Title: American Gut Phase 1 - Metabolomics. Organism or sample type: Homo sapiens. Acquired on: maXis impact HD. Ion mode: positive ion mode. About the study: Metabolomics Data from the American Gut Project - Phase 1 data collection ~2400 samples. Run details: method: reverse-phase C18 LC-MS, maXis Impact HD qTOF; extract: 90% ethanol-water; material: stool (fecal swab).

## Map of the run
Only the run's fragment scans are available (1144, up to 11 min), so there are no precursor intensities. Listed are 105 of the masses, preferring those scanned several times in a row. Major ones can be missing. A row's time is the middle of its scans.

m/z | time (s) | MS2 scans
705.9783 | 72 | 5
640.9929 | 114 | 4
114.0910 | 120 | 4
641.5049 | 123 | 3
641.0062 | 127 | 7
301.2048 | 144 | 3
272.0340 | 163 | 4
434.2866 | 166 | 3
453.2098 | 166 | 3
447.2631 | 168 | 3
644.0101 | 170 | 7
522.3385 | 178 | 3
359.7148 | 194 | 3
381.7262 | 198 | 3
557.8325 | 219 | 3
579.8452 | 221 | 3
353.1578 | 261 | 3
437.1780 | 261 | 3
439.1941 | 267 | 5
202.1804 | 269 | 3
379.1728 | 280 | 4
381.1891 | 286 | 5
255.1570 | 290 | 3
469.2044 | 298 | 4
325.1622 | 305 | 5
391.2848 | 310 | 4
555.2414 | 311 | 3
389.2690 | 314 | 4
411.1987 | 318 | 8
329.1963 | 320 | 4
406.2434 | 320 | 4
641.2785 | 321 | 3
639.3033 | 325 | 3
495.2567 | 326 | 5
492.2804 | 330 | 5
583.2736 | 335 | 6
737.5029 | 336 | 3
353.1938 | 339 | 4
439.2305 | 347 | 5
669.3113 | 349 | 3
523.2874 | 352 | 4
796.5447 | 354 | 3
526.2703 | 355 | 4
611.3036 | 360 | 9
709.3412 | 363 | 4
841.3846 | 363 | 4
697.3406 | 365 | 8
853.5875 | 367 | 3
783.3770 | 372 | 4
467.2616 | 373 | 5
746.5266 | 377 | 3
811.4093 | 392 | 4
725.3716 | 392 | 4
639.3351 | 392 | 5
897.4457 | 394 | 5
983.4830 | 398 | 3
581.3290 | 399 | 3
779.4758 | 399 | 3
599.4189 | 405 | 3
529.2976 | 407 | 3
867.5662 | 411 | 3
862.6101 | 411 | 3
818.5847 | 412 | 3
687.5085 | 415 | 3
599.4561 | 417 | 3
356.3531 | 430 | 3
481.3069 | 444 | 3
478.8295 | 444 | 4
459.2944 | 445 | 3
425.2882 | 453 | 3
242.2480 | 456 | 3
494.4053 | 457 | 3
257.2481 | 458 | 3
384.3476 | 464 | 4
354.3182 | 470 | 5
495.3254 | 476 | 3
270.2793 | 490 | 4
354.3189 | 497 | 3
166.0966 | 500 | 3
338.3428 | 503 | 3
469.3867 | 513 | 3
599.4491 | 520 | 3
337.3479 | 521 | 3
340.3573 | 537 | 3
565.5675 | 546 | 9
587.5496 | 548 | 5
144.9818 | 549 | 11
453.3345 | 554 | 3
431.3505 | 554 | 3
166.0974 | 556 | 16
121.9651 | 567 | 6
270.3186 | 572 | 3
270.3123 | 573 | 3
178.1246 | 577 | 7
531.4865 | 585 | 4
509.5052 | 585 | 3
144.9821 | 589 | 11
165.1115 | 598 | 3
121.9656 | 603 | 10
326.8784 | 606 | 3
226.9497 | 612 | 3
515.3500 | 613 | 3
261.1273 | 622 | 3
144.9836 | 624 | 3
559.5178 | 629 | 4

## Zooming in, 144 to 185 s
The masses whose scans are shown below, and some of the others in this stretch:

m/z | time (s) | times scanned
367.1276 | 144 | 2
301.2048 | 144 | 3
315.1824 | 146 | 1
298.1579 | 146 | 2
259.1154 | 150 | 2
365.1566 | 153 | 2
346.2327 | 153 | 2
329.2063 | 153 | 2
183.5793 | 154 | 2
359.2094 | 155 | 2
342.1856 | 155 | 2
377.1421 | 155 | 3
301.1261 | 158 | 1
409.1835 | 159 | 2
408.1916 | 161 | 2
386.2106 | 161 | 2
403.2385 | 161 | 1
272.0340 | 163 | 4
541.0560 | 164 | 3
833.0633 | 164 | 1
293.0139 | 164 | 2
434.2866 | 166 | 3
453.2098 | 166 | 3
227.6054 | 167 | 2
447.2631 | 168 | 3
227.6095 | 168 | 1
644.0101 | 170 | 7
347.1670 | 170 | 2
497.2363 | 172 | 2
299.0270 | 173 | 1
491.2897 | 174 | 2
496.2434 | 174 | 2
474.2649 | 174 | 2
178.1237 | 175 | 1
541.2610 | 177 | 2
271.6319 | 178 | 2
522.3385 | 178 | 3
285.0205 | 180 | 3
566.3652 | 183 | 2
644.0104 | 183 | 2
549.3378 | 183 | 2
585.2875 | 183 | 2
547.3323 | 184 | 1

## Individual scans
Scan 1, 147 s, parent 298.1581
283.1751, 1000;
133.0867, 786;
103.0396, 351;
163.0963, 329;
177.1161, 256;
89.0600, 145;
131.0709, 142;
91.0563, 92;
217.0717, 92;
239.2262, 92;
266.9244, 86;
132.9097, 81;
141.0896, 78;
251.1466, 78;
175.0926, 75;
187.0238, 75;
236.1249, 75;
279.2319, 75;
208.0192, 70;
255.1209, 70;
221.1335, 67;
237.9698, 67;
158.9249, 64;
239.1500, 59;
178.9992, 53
Low-mass fragments fit 89.0600 C4H9O2+.

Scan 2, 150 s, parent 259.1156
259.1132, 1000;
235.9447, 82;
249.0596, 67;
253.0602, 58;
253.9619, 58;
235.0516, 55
Best ion formula, uncertain: C10H20NaO6+. Another ion of the same compound would help confirm this.

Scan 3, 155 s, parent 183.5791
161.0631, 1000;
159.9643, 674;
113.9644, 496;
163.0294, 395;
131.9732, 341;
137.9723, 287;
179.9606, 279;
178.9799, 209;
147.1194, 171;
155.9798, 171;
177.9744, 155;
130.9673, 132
Likely inorganic or metal-containing ion.

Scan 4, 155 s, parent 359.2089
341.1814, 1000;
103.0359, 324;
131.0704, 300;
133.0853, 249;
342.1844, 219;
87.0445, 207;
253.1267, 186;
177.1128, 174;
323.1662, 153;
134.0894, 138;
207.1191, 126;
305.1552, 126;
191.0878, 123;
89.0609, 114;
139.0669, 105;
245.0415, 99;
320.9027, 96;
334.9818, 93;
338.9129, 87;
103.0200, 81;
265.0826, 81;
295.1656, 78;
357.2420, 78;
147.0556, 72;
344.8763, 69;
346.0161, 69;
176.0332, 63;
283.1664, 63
Likely magnesium adduct ion: MgC17H35O4S+.

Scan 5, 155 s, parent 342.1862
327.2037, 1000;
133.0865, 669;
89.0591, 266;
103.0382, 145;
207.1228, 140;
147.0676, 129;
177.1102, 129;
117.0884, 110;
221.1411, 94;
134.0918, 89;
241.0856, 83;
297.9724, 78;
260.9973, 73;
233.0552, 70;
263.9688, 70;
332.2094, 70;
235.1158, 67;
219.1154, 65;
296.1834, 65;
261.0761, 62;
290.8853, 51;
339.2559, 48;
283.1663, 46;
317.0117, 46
Likely magnesium adduct ion: MgC18H28N3S+.

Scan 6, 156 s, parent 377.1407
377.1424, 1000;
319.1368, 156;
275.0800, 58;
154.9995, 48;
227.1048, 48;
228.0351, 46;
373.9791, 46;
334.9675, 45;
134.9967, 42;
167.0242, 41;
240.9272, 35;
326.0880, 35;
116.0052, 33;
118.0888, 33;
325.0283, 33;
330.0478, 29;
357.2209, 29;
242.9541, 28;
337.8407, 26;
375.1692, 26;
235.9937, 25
Best ion formula, uncertain: C14H26NaO10+. This scan alone may not settle the call.

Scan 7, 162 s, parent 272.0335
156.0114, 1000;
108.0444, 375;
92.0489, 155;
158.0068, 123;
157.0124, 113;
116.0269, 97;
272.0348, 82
Candidate ion formulas, none certain: C9H10N3O5S+, score 0.78. The first would be C9H9N3O5S as [M+H]+. If C9H10N3O5S+: assigned ions: 156.0114 C6H6NO2S+, 116.0269 C3H6N3S+, 108.0444 C6H6NO+, 92.0489 C6H6N+.

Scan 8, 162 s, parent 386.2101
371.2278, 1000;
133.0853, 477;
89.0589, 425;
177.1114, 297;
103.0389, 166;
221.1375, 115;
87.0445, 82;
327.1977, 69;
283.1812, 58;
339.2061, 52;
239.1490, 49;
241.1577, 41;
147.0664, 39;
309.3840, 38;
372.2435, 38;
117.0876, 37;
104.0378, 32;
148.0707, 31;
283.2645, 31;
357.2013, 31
Likely magnesium adduct ion: MgC13H34N2O9+. This scan alone may not settle the call.

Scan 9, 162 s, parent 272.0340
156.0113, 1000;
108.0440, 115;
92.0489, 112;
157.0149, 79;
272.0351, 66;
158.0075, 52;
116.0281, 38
[M+H]+ of C9H10N4O2S2; best candidate, uncertain: sulfamethizole, Cc1nnc(NS(=O)(=O)c2ccc(N)cc2)s1. The selected precursor is its M+1 isotope peak.

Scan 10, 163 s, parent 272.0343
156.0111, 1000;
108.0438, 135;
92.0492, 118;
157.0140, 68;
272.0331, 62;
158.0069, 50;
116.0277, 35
Likely sulfamethizole, Cc1nnc(NS(=O)(=O)c2ccc(N)cc2)s1 (C9H10N4O2S2, [M+H]+). The selected precursor is its M+1 isotope peak.

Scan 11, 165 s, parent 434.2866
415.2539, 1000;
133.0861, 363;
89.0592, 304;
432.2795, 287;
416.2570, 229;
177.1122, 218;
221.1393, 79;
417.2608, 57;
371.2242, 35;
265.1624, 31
Low-mass fragments fit 133.0861 C6H13O3+, 89.0592 C4H9O2+.

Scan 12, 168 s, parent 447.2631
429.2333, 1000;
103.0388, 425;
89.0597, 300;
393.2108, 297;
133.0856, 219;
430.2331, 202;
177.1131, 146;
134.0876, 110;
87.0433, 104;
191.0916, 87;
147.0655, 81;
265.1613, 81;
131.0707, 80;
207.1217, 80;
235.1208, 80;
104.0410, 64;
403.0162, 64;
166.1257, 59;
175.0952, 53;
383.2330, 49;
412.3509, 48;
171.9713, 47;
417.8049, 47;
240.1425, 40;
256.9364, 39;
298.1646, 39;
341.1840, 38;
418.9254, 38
Low-mass fragments fit 131.0707 C6H11O3+, 103.0388 C4H7O3+, 89.0597 C4H9O2+, 87.0433 C4H7O2+.

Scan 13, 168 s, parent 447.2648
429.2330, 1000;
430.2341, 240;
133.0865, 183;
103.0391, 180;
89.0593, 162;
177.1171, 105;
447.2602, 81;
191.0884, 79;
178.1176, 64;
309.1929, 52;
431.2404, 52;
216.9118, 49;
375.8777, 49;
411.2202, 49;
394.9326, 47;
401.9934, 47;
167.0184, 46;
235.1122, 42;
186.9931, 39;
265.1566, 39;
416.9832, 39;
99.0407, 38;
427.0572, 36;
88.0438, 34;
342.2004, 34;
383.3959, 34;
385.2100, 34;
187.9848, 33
Low-mass fragments fit 133.0865 C6H13O3+, 103.0391 C4H7O3+, 89.0593 C4H9O2+.

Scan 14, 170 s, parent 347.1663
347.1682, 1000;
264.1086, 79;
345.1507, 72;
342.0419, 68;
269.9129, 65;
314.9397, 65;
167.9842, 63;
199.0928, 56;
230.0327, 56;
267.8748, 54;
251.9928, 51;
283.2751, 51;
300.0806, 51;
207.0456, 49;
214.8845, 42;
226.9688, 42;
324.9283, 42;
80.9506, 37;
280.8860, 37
Best ion formula, uncertain: C14H28NaO8+. Another ion of the same compound would help confirm this.

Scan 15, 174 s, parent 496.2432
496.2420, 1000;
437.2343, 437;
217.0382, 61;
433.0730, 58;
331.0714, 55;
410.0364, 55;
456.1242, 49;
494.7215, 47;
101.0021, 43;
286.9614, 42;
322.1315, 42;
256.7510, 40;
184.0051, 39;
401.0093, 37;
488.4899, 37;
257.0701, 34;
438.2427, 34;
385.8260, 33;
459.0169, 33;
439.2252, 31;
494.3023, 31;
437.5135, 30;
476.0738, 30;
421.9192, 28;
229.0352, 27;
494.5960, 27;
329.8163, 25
Candidate ion formulas, none certain: C23H40NNaO7P+, score 0.13.

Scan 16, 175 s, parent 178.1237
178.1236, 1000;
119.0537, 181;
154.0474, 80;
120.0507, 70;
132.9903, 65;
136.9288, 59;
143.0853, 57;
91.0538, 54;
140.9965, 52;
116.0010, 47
Ion formula C11H16NO+; adduct and structure open. This scan alone may not settle the call.

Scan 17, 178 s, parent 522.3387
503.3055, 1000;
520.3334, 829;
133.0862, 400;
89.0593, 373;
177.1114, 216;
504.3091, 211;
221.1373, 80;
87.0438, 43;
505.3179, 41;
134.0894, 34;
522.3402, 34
Low-mass fragments fit 133.0862 C6H13O3+, 89.0593 C4H9O2+.

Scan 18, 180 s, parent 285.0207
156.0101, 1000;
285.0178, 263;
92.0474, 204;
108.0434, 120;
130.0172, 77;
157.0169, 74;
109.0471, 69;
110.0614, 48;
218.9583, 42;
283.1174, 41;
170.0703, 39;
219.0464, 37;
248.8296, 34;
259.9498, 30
Likely Sulfachloropyridazine, Nc1ccc(S(=O)(=O)Nc2ccc(Cl)nn2)cc1 (C10H9ClN4O2S, [M+H]+).
Assigned peaks:
- m/z 108.0434 C6H6NO+
- m/z 130.0172 C4H5ClN3+
- m/z 285.0178 C10H10ClN4O2S+ (precursor)
Ranked candidates for C10H9ClN4O2S [M+H]+:
- 89% Sulfachloropyridazine, Nc1ccc(S(=O)(=O)Nc2ccc(Cl)nn2)cc1
- 4% Sulfaclozine, Nc1ccc(S(=O)(=O)Nc2cncc(Cl)n2)cc1
- 7% other

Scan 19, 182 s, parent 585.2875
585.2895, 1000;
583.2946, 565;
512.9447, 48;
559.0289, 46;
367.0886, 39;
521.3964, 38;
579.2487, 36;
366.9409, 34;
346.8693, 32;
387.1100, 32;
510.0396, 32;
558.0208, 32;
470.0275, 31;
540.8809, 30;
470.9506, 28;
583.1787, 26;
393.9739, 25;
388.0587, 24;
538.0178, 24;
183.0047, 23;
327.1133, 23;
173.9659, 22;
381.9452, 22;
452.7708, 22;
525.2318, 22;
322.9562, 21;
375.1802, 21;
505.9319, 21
Best ion formula, uncertain: C24H50KO13+. This scan alone may not settle the call.

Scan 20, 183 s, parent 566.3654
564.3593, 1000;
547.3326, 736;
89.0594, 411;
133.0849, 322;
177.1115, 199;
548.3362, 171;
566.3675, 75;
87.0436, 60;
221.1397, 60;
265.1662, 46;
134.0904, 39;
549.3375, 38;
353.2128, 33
Low-mass fragments fit 89.0594 C4H9O2+, 87.0436 C4H7O2+.

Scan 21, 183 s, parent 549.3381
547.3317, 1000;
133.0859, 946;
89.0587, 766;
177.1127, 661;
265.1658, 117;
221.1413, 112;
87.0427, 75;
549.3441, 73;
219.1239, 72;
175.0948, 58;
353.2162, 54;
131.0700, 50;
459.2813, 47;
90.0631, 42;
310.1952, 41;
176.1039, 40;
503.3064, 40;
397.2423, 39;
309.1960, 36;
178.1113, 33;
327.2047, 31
Low-mass fragments fit 133.0859 C6H13O3+, 89.0587 C4H9O2+.

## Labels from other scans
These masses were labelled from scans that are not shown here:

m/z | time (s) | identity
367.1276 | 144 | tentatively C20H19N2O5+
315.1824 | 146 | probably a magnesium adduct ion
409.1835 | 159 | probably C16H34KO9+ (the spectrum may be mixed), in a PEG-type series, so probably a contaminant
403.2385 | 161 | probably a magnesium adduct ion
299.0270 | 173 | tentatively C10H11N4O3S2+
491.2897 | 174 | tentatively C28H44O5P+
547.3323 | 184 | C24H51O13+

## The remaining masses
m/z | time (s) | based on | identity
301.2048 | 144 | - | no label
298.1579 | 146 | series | probably a PEG-type polymer or detergent, in a series 44.026 Da apart in neutral mass
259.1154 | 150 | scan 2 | tentatively C10H20NaO6+
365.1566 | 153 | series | probably a PEG-type polymer or detergent, in a series 44.026 Da apart in neutral mass
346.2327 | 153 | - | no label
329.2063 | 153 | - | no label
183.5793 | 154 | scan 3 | probably an inorganic or metal-containing ion
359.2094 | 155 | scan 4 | probably a magnesium adduct ion
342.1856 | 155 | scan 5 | probably a magnesium adduct ion, in a PEG-type series, so probably a contaminant
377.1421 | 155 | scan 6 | tentatively C14H26NaO10+
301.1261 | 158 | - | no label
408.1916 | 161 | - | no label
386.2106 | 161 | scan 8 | probably a magnesium adduct ion, in a PEG-type series, so probably a contaminant
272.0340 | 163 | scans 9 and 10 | perhaps an isotope peak of C9H11N4O2S2+
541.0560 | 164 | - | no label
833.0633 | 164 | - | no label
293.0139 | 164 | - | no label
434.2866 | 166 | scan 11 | no label
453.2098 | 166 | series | probably a PEG-type polymer or detergent, in a series 44.026 Da apart in neutral mass
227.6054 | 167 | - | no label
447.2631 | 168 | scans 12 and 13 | no label
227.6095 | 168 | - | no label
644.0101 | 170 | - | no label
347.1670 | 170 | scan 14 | tentatively C14H28NaO8+
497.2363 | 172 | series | probably a PEG-type polymer or detergent, in a series 44.026 Da apart in neutral mass
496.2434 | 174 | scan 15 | no label
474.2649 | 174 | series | probably a PEG-type polymer or detergent, in a series 44.026 Da apart in neutral mass
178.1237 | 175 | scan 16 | probably C11H16NO+
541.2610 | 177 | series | probably a PEG-type polymer or detergent, in a series 44.026 Da apart in neutral mass
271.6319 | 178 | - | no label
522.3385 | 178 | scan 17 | no label
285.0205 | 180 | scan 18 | likely Sulfachloropyridazine, C10H9ClN4O2S [M+H]+, often an added standard
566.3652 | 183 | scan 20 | no label
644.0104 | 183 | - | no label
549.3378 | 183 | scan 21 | no label
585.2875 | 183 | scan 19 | tentatively C24H50KO13+, in a PEG-type series, so probably a contaminant